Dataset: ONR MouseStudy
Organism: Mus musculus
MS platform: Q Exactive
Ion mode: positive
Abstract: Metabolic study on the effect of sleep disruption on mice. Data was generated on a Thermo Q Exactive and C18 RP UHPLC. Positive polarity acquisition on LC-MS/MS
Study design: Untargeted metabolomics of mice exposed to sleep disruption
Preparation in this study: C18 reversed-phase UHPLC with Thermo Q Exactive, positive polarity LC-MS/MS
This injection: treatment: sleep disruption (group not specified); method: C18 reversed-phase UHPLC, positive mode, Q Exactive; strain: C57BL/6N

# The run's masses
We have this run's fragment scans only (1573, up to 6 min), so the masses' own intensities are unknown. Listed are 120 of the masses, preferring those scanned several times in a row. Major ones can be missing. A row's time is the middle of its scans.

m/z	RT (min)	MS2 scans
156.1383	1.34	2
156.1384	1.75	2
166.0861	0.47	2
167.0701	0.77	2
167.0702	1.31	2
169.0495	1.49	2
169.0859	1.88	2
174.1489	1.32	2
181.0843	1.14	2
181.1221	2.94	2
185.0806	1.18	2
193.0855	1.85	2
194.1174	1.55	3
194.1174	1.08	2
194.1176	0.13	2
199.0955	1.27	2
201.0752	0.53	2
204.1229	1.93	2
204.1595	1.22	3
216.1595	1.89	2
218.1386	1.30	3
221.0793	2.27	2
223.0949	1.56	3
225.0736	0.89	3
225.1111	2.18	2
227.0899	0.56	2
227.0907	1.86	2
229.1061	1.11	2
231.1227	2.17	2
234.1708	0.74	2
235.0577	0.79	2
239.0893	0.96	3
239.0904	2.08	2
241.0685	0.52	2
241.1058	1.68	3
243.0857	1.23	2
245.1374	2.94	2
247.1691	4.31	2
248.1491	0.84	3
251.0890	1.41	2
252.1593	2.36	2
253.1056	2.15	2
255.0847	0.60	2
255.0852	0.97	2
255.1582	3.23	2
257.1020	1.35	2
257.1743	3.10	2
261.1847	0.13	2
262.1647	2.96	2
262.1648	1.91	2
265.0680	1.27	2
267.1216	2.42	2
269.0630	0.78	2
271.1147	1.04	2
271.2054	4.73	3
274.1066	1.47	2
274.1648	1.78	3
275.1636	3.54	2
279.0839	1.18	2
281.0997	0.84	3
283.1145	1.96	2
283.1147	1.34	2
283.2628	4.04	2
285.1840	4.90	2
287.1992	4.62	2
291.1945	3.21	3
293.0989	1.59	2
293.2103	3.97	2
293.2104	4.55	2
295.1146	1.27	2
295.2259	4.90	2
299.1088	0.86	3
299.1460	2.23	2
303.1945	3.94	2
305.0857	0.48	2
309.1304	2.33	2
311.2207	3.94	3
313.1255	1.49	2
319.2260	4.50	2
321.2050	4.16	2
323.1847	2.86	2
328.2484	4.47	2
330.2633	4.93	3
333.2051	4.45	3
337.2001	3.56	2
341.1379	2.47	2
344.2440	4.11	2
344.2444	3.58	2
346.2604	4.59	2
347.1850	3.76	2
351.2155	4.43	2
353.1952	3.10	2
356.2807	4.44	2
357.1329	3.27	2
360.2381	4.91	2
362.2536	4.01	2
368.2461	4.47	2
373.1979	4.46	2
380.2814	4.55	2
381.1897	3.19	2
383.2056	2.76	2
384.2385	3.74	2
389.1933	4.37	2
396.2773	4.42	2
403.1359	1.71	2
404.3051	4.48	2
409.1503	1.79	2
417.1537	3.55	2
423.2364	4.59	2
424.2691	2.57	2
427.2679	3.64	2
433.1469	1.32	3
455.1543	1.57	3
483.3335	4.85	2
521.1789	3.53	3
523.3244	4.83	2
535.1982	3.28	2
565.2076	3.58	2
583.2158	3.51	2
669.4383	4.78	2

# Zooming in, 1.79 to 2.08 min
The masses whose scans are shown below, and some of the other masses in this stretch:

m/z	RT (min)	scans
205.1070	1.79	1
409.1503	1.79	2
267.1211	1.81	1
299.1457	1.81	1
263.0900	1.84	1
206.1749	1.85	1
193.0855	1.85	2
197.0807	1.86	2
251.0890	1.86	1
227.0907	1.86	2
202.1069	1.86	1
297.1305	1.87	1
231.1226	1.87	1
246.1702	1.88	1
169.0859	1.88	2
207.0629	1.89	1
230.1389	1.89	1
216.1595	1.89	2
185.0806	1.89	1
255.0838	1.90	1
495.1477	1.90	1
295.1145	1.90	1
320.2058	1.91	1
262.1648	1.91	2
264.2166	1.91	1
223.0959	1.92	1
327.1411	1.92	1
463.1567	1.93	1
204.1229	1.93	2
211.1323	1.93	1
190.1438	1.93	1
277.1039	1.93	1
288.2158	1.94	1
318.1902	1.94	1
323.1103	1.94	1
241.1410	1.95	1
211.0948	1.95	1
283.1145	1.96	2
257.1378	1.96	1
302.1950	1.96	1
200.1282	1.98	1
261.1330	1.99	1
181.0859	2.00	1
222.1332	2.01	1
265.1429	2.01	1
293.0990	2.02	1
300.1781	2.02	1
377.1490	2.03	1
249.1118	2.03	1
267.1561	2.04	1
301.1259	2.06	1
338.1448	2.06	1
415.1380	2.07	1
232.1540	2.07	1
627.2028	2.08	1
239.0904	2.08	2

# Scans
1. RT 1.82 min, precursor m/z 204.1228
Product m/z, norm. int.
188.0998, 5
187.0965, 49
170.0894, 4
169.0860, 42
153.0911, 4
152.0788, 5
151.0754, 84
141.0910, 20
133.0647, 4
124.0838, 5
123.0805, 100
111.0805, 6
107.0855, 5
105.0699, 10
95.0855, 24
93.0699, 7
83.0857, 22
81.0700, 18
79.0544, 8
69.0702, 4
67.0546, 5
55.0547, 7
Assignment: The ion is C9H18NO4+.
Annotated peaks: 55.0547 C4H7+ (C5H11NO4 lost) | 67.0546 C5H7+ (C4H11NO4 lost) | 69.0702 C5H9+ (C4H9NO4 lost) | 79.0544 C6H7+ | 81.0700 C6H9+ (C3H9NO4 lost) | 83.0857 C6H11+ (C3H7NO4 lost) | 93.0699 C7H9+ | 95.0855 C7H11+ (C2H7NO4 lost) | 105.0699 C8H9+ | 107.0855 C8H11+ | 111.0805 C7H11O+ (C2H7NO3 lost) | 123.0805 C8H11O+ | 133.0647 C9H9O+ | 141.0910 C8H13O2+ (CH5NO2 lost) | 151.0754 C9H11O2+ (2 H2O + NH3 lost) | 169.0860 C9H13O3+ (H2O + NH3 lost) | 187.0965 C9H15O4+ (NH3 lost)

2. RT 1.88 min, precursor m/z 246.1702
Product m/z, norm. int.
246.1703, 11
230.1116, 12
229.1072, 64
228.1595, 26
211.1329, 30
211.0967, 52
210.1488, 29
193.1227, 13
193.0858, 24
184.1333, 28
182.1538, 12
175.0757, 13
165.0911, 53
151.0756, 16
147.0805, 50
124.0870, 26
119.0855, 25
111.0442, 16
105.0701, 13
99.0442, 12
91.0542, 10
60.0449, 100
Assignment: Best ion formula, uncertain: C12H24NO4+.
Annotated peaks: 60.0449 C2H6NO+ (C10H18O3 lost) | 91.0542 C7H7+ | 99.0442 C5H7O2+ (C7H17NO2 lost) | 105.0701 C8H9+ | 111.0442 C6H7O2+ | 119.0855 C9H11+ | 147.0805 C10H11O+ | 151.0756 C9H11O2+ | 165.0911 C10H13O2+ | 182.1538 C11H20NO+ (CH2O2 + H2O lost) | 184.1333 C10H18NO2+ (C2H6O2 lost) | 193.1227 C12H17O2+ (2 H2O + NH3 lost) | 210.1488 C12H20NO2+ (2 H2O lost) | 211.1329 C12H19O3+ (H2O + NH3 lost) | 228.1595 C12H22NO3+ (H2O lost) | 246.1703 C12H24NO4+ precursor

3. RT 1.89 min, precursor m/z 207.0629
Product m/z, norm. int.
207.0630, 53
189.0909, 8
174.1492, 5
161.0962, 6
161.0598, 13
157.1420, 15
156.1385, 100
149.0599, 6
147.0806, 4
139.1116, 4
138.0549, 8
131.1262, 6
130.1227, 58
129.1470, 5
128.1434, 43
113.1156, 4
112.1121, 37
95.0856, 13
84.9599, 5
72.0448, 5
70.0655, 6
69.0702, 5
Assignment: The ion is C9H12NaO4+. A better scan would help confirm this. Much of the strong signal is not assigned to this ion.

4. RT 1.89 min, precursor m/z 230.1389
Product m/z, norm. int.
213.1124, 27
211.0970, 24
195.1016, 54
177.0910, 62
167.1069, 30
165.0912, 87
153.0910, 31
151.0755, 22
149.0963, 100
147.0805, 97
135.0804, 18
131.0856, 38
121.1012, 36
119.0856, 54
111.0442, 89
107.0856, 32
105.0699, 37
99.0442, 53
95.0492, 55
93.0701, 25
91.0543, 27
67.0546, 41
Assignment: Ion C11H20NO4+, likely [M+NH4]+ of C11H16O4; structure open.
Annotated peaks: 67.0546 C5H7+ (C6H13NO4 lost) | 91.0543 C7H7+ | 93.0701 C7H9+ (C4H11NO4 lost) | 95.0492 C6H7O+ (C5H13NO3 lost) | 99.0442 C5H7O2+ (C6H13NO2 lost) | 105.0699 C8H9+ | 107.0856 C8H11+ (C3H9NO4 lost) | 111.0442 C6H7O2+ (C5H13NO2 lost) | 119.0856 C9H11+ | 131.0856 C10H11+ | 135.0804 C9H11O+ | 147.0805 C10H11O+ | 149.0963 C10H13O+ | 151.0755 C9H11O2+ | 153.0910 C9H13O2+ (C2H7NO2 lost) | 165.0912 C10H13O2+ | 167.1069 C10H15O2+ (CH5NO2 lost) | 177.0910 C11H13O2+ (2 H2O + NH3 lost) | 195.1016 C11H15O3+ (H2O + NH3 lost) | 213.1124 C11H17O4+ (NH3 lost)

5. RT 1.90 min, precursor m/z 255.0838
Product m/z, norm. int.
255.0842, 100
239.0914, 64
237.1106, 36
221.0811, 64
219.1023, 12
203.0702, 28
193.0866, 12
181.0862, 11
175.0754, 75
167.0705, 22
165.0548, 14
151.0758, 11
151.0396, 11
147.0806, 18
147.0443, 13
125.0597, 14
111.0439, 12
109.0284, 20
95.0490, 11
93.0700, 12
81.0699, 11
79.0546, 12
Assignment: Best ion formula, uncertain: C10H16NaO6+. Another ion of the same compound would help confirm this.

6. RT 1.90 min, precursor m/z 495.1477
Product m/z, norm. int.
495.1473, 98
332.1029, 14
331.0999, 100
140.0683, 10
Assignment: Tentatively CC1OC(OCC2OC(OC(=O)C=Cc3ccc(O)cc3)C(O)C(O)C2O)C(O)C(O)C1O or a related isomer (C21H28O12, [M+Na]+).
Possible structures for C21H28O12 [M+Na]+ (probability): 0.31 CC1OC(OCC2OC(OC(=O)C=Cc3ccc(O)cc3)C(O)C(O)C2O)C(O)C(O)C1O | 0.69 other

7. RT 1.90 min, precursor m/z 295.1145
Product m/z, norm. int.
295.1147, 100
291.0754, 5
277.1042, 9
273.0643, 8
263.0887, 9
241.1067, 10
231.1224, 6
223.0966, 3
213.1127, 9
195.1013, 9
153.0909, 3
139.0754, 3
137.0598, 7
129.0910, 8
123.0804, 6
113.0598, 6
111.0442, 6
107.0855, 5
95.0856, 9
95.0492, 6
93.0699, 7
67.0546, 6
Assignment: Best ion formula, uncertain: C13H20NaO6+.
Annotated peaks: 67.0546 C5H7+ | 93.0699 C7H9+ | 95.0492 C6H7O+ | 95.0856 C7H11+ | 107.0855 C8H11+ (C5H9NaO6 lost) | 111.0442 C6H7O2+ (C7H13NaO4 lost) | 113.0598 C6H9O2+ (C7H11NaO4 lost) | 123.0804 C8H11O+ (C5H9NaO5 lost) | 129.0910 C7H13O2+ (C6H7NaO4 lost) | 137.0598 C8H9O2+ (C5H11NaO4 lost) | 139.0754 C8H11O2+ (C5H9NaO4 lost) | 153.0909 C9H13O2+ (C4H7NaO4 lost) | 195.1013 C11H15O3+ (C2H5NaO3 lost) | 213.1127 C11H17O4+ (C2H3NaO2 lost) | 223.0966 C12H15O4+ | 231.1224 C11H19O5+ (C2HNaO lost) | 241.1067 C12H17O5+ (CH3NaO lost) | 263.0887 C12H16NaO5+ (CH4O lost) | 277.1042 C13H18NaO5+ (H2O lost) | 295.1147 C13H20NaO6+ precursor

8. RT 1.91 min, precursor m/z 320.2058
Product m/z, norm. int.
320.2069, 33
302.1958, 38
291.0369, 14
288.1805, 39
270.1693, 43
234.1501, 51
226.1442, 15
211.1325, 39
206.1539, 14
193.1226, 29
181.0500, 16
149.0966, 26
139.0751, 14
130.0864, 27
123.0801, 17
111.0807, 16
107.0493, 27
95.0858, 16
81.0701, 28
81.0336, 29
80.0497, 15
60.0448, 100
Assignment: Best ion formula, uncertain: C15H30NO6+. Another ion of the same compound would help confirm this.
Annotated peaks: 60.0448 C2H6NO+ | 80.0497 C5H6N+ | 81.0336 C5H5O+ | 81.0701 C6H9+ | 95.0858 C7H11+ | 107.0493 C7H7O+ | 111.0807 C7H11O+ | 123.0801 C8H11O+ | 130.0864 C6H12NO2+ (C9H18O4 lost) | 139.0751 C8H11O2+ | 149.0966 C10H13O+ | 193.1226 C12H17O2+ | 206.1539 C13H20NO+ | 211.1325 C12H19O3+ | 226.1442 C12H20NO3+ | 234.1501 C14H20NO2+ | 270.1693 C14H24NO4+ | 288.1805 C14H26NO5+ (CH4O lost) | 302.1958 C15H28NO5+ (H2O lost) | 320.2069 C15H30NO6+ precursor

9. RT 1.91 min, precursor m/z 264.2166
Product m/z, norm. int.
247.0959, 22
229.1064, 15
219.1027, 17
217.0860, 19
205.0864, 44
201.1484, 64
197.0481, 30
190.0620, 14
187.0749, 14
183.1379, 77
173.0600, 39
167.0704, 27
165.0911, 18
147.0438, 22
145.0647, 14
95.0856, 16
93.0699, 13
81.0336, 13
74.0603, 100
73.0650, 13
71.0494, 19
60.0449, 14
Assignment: Best ion formula, uncertain: C13H30NO4+.
Annotated peaks: 60.0449 C2H6NO+ | 71.0494 C4H7O+ | 73.0650 C4H9O+ (C9H21NO3 lost) | 74.0603 C3H8NO+ (C10H22O3 lost) | 81.0336 C5H5O+ | 93.0699 C7H9+ | 95.0856 C7H11+ | 183.1379 C11H19O2+ | 201.1484 C11H21O3+

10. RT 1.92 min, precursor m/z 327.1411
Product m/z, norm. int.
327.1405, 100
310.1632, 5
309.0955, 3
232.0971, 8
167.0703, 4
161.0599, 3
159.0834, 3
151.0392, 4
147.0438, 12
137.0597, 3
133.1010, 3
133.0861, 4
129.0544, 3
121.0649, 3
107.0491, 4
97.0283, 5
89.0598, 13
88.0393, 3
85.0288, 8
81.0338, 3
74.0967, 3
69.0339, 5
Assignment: Low-mass fragments fit 89.0598 C4H9O2+, 88.0393 C3H6NO2+, 85.0288 C4H5O2+, 74.0967 C4H12N+.

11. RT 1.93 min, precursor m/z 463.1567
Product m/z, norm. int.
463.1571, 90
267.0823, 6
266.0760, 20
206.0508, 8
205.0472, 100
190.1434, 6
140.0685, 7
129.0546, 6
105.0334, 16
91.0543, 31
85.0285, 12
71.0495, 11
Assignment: Ion C21H28NaO10+, likely [M+Na]+ of C21H28O10; structure open. A better scan would help confirm this.
Possible structures for C21H28O10 [M+Na]+ (probability): 0.17 COc1cc(C(O)C(CO)Oc2c(OC)cc(C(O)C(O)CO)cc2OC)ccc1O | 0.83 other
Annotated peaks: 71.0495 C4H7O+ | 85.0285 C4H5O2+ | 91.0543 C7H7+ | 105.0334 C7H5O+ | 129.0546 C6H9O3+ | 205.0472 C9H10NaO4+ | 463.1571 C21H28NaO10+ precursor

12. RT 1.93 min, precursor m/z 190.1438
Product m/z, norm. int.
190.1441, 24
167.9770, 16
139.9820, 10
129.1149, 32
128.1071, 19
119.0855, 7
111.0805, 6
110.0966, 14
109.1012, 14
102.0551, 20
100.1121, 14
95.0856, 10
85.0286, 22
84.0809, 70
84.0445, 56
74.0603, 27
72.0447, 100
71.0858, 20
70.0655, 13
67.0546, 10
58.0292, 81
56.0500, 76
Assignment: Ion C9H20NO3+, likely [M+H]+ of C9H19NO3; structure open.
Annotated peaks: 56.0500 C3H6N+ (C6H14O3 lost) | 58.0292 C2H4NO+ (C7H16O2 lost) | 67.0546 C5H7+ | 70.0655 C4H8N+ (C5H12O3 lost) | 71.0858 C5H11+ (C4H9NO3 lost) | 72.0447 C3H6NO+ (C6H14O2 lost) | 74.0603 C3H8NO+ (C6H12O2 lost) | 84.0445 C4H6NO+ | 84.0809 C5H10N+ (C4H10O3 lost) | 85.0286 C4H5O2+ | 95.0856 C7H11+ | 100.1121 C6H14N+ (C3H6O3 lost) | 102.0551 C4H8NO2+ (C5H12O lost) | 109.1012 C8H13+ | 110.0966 C7H12N+ | 111.0805 C7H11O+ | 119.0855 C9H11+ | 128.1071 C7H14NO+ (C2H6O2 lost) | 190.1441 C9H20NO3+ precursor

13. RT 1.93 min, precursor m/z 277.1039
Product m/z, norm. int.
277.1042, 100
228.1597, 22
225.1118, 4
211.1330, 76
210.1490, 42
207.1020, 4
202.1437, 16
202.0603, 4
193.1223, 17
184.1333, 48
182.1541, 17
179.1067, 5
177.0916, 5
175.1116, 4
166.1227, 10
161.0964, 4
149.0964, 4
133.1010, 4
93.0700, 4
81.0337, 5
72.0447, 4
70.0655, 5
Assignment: Low-mass fragments fit 72.0447 C3H6NO+, 70.0655 C4H8N+.

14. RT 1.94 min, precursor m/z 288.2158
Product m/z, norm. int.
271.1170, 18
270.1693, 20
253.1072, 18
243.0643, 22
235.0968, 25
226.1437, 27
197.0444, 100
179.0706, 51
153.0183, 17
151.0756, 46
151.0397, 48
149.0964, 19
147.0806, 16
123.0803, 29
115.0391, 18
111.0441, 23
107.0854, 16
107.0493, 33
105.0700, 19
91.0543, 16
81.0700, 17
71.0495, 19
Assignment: Best ion formula, uncertain: C15H30NO4+. A better scan would help confirm this.
Annotated peaks: 71.0495 C4H7O+ | 81.0700 C6H9+ | 91.0543 C7H7+ | 105.0700 C8H9+ | 107.0493 C7H7O+ | 107.0854 C8H11+ | 111.0441 C6H7O2+ | 115.0391 C5H7O3+ (C10H23NO lost) | 123.0803 C8H11O+ | 147.0806 C10H11O+ | 149.0964 C10H13O+ | 151.0756 C9H11O2+ | 226.1437 C12H20NO3+

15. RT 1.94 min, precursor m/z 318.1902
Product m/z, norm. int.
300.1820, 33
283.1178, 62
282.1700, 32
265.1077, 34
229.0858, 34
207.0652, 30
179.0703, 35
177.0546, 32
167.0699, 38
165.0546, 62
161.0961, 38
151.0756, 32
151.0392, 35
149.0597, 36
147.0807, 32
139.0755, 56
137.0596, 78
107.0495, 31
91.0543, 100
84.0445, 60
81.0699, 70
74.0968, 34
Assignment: A weak lead: CAR 8:1;O2, C15H27NO6, [M+H]+. A better scan would help confirm this.
Annotated peaks: 74.0968 C4H12N+ | 81.0699 C6H9+ | 84.0445 C4H6NO+ | 91.0543 C7H7+ | 107.0495 C7H7O+ | 137.0596 C8H9O2+ | 139.0755 C8H11O2+ (C7H17NO4 lost) | 147.0807 C10H11O+ | 149.0597 C9H9O2+ | 151.0392 C8H7O3+ | 151.0756 C9H11O2+ | 161.0961 C11H13O+ | 165.0546 C9H9O3+ | 167.0699 C9H11O3+ | 282.1700 C15H24NO4+ (2 H2O lost) | 300.1820 C15H26NO5+ (H2O lost)

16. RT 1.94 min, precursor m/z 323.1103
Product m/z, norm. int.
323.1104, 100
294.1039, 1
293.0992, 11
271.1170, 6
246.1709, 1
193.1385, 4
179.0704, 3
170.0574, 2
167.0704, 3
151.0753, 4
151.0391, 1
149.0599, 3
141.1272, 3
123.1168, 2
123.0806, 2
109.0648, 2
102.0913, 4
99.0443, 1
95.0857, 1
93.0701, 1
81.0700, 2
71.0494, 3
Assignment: Best ion formula, uncertain: C14H20NaO7+. Another ion of the same compound would help confirm this.
Annotated peaks: 71.0494 C4H7O+ | 81.0700 C6H9+ | 93.0701 C7H9+ | 95.0857 C7H11+ | 99.0443 C5H7O2+ | 109.0648 C7H9O+ | 123.0806 C8H11O+ | 123.1168 C9H15+ (C5H5NaO7 lost) | 141.1272 C9H17O+ (C5H3NaO6 lost) | 149.0599 C9H9O2+ (C5H11NaO5 lost) | 151.0391 C8H7O3+ (C6H13NaO4 lost) | 151.0753 C9H11O2+ (C5H9NaO5 lost) | 167.0704 C9H11O3+ (C5H9NaO4 lost) | 179.0704 C10H11O3+ (C4H9NaO4 lost) | 293.0992 C13H18NaO6+ (CH2O lost) | 323.1104 C14H20NaO7+ precursor

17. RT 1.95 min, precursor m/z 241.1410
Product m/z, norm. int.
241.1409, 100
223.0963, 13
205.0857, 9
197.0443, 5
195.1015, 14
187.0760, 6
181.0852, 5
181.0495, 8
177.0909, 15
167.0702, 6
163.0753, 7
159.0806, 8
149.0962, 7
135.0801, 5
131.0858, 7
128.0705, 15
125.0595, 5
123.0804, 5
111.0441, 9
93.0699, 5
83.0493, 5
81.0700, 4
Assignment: Unassigned.

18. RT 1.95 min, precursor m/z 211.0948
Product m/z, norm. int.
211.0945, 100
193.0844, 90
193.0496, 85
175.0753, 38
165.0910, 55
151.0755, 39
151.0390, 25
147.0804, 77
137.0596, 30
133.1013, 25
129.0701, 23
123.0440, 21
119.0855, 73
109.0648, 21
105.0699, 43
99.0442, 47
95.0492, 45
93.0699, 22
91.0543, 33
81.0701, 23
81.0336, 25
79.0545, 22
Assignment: Mass differences fit H2O to 193.0844. Low-mass fragments fit 119.0855 C9H11+, 105.0699 C8H9+, 93.0699 C7H9+, 91.0543 C7H7+, 81.0701 C6H9+.

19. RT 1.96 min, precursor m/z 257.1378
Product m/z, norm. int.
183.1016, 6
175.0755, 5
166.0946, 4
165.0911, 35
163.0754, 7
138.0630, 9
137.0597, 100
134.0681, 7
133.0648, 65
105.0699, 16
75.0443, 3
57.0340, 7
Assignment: Tentatively 2-[4-(3-Hydroxypropyl)-2-methoxyphenoxy]-1,3-propanediol, COc1cc(CCCO)ccc1OC(CO)CO (C13H20O5, [M+H]+). Likely class: Phenol ethers.
Possible structures for C13H20O5 [M+H]+ (probability): 0.65 2-[4-(3-Hydroxypropyl)-2-methoxyphenoxy]-1,3-propanediol, COc1cc(CCCO)ccc1OC(CO)CO | 0.35 other
Annotated peaks: 57.0340 C3H5O+ | 105.0699 C8H9+ (C5H12O5 lost) | 133.0648 C9H9O+ | 137.0597 C8H9O2+ (C5H12O3 lost) | 163.0754 C10H11O2+ | 165.0911 C10H13O2+ (C3H8O3 lost) | 175.0755 C11H11O2+ | 183.1016 C10H15O3+ (C3H6O2 lost)

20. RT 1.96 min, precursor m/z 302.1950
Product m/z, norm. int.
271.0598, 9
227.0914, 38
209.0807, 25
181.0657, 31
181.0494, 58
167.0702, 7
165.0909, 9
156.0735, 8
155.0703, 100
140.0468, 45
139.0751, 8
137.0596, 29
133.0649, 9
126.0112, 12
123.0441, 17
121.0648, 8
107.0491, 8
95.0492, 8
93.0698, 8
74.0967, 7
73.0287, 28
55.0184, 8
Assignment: Ion C15H28NO5+, likely [M+NH4]+ of C15H24O5; structure open.
Annotated peaks: 55.0184 C3H3O+ | 73.0287 C3H5O2+ | 93.0698 C7H9+ | 95.0492 C6H7O+ | 107.0491 C7H7O+ | 121.0648 C8H9O+ | 123.0441 C7H7O2+ | 133.0649 C9H9O+ | 137.0596 C8H9O2+ | 139.0751 C8H11O2+ (C7H17NO3 lost) | 155.0703 C8H11O3+ (C7H17NO2 lost) | 165.0909 C10H13O2+

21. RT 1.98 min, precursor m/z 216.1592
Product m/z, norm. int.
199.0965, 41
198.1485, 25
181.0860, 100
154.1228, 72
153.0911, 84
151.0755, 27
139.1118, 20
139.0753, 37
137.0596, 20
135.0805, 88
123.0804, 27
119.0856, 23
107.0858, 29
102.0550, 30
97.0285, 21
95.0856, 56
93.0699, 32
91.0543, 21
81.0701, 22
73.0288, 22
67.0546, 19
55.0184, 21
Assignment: The ion is C11H22NO3+.
Annotated peaks: 55.0184 C3H3O+ (C8H19NO2 lost) | 67.0546 C5H7+ (C6H15NO3 lost) | 73.0288 C3H5O2+ (C8H17NO lost) | 81.0701 C6H9+ (C5H13NO3 lost) | 91.0543 C7H7+ | 93.0699 C7H9+ | 95.0856 C7H11+ (C4H11NO3 lost) | 97.0285 C5H5O2+ | 107.0858 C8H11+ | 119.0856 C9H11+ | 123.0804 C8H11O+ | 135.0805 C9H11O+ | 139.0753 C8H11O2+ | 139.1118 C9H15O+ (C2H7NO2 lost) | 153.0911 C9H13O2+ | 154.1228 C9H16NO+ (C2H6O2 lost) | 198.1485 C11H20NO2+ (H2O lost)

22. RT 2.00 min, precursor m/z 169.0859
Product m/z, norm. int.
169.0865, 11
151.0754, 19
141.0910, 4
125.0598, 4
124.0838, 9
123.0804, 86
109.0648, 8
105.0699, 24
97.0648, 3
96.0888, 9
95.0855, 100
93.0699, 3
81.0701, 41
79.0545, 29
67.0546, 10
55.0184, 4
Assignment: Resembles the [M+H]+ spectrum of Terrein (CCCC1CC(=O)C(=O)C1=O, m/z 155.0703); the precursor differs by +CH2. So [M+H]+ of C9H12O3. Probably one more CH2 (methylated form or homolog); the site is not known. The link is tentative.
Annotated peaks: 55.0184 C3H3O+ (C6H10O2 lost) | 67.0546 C5H7+ (C4H6O3 lost) | 79.0545 C6H7+ (C3H6O3 lost) | 81.0701 C6H9+ (C3H4O3 lost) | 93.0699 C7H9+ (C2H4O3 lost) | 95.0855 C7H11+ (C2H2O3 lost) | 97.0648 C6H9O+ (C3H4O2 lost) | 105.0699 C8H9+ (CH2O2 + H2O lost) | 109.0648 C7H9O+ (C2H4O2 lost) | 123.0804 C8H11O+ (CH2O2 lost) | 125.0598 C7H9O2+ (C2H4O lost) | 141.0910 C8H13O2+ (CO lost) | 151.0754 C9H11O2+ (H2O lost) | 169.0865 C9H13O3+ precursor

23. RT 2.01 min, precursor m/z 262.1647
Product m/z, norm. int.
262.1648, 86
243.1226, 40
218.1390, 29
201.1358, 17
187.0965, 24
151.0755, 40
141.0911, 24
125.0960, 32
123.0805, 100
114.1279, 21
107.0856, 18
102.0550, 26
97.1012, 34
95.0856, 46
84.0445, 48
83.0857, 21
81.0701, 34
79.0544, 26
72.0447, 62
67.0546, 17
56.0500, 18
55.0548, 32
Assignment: Best ion formula, uncertain: C12H24NO5+.
Annotated peaks: 55.0548 C4H7+ | 56.0500 C3H6N+ | 67.0546 C5H7+ (C7H17NO5 lost) | 72.0447 C3H6NO+ (C9H18O4 lost) | 79.0544 C6H7+ | 81.0701 C6H9+ (C6H15NO5 lost) | 83.0857 C6H11+ (C6H13NO5 lost) | 84.0445 C4H6NO+ (C8H18O4 lost) | 95.0856 C7H11+ (C5H13NO5 lost) | 97.1012 C7H13+ (C5H11NO5 lost) | 102.0550 C4H8NO2+ (C8H16O3 lost) | 107.0856 C8H11+ | 114.1279 C7H16N+ (C5H8O5 lost) | 123.0805 C8H11O+ | 125.0960 C8H13O+ (C4H11NO4 lost) | 141.0911 C8H13O2+ (C4H11NO3 lost) | 151.0755 C9H11O2+ | 187.0965 C9H15O4+ (C3H9NO lost) | 218.1390 C10H20NO4+ (C2H4O lost) | 262.1648 C12H24NO5+ precursor

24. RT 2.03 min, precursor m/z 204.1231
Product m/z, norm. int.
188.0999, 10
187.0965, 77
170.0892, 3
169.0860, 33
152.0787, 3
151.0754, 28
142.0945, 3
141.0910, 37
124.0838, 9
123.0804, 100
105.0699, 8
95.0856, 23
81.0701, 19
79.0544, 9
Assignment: The ion is C9H18NO4+.
Annotated peaks: 79.0544 C6H7+ | 81.0701 C6H9+ (C3H9NO4 lost) | 95.0856 C7H11+ (C2H7NO4 lost) | 105.0699 C8H9+ | 123.0804 C8H11O+ | 141.0910 C8H13O2+ (CH5NO2 lost) | 151.0754 C9H11O2+ (2 H2O + NH3 lost) | 169.0860 C9H13O3+ (H2O + NH3 lost) | 187.0965 C9H15O4+ (NH3 lost)

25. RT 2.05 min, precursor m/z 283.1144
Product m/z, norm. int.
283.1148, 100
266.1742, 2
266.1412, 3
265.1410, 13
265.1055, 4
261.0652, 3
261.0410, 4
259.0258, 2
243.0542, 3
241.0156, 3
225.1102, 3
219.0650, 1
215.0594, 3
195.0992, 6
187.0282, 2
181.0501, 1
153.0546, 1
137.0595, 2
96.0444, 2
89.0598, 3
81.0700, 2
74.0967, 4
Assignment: Best ion formula, uncertain: C12H20NaO6+.

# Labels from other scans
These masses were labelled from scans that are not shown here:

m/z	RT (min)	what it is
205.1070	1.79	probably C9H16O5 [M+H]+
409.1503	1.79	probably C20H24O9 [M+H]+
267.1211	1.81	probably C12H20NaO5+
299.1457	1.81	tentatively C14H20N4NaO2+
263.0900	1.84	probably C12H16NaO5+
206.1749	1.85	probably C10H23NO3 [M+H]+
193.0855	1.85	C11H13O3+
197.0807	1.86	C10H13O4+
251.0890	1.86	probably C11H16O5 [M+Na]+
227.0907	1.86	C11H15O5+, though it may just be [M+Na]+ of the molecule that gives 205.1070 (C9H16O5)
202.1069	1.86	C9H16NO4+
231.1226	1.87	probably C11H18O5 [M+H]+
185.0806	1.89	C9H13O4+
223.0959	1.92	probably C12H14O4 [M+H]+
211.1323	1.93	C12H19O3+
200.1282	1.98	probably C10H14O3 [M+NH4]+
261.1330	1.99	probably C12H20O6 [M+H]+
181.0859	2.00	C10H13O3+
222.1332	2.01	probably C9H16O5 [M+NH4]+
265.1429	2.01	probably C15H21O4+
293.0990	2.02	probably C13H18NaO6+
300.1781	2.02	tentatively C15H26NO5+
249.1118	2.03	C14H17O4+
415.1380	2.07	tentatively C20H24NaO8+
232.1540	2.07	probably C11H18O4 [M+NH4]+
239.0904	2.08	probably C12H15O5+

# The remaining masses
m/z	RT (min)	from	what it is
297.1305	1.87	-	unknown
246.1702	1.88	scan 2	tentatively C12H24NO4+
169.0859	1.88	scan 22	probably C9H12O3 [M+H]+
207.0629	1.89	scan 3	probably C9H12NaO4+ (the spectrum may be mixed)
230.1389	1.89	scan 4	probably C11H16O4 [M+NH4]+
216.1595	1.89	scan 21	C11H22NO3+
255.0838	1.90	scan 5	tentatively C10H16NaO6+
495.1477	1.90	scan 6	tentatively CC1OC(OCC2OC(OC(=O)C=Cc3ccc(O)cc3)C(O)C(O)C2O)C(O)C(O)C1O or an isomer, C21H28O12 [M+Na]+
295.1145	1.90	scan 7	tentatively C13H20NaO6+
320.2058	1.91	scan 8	tentatively C15H30NO6+
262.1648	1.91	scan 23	tentatively C12H24NO5+
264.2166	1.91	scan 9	tentatively C13H30NO4+
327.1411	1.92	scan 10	unknown
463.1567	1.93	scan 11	probably C21H28O10 [M+Na]+
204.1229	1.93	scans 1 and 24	C9H18NO4+
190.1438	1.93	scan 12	probably C9H19NO3 [M+H]+
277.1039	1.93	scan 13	unknown
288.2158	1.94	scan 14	tentatively C15H30NO4+
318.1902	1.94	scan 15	tentatively CAR 8:1;O2, C15H27NO6 [M+H]+
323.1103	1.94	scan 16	tentatively C14H20NaO7+
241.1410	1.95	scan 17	unknown
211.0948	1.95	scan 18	unknown
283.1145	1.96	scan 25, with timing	probably [M+Na]+ of the molecule that gives 261.1330 (C12H20O6)
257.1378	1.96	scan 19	tentatively 2-[4-(3-Hydroxypropyl)-2-methoxyphenoxy]-1,3-propanediol, C13H20O5 [M+H]+
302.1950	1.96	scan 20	probably C15H24O5 [M+NH4]+
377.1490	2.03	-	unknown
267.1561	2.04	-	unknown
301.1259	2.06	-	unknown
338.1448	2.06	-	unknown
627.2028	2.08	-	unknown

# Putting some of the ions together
- At 1.99 min, 2 masses probably come from one molecule, C12H20O6: 261.1330 [M+H]+ and 283.1145 [M+Na]+.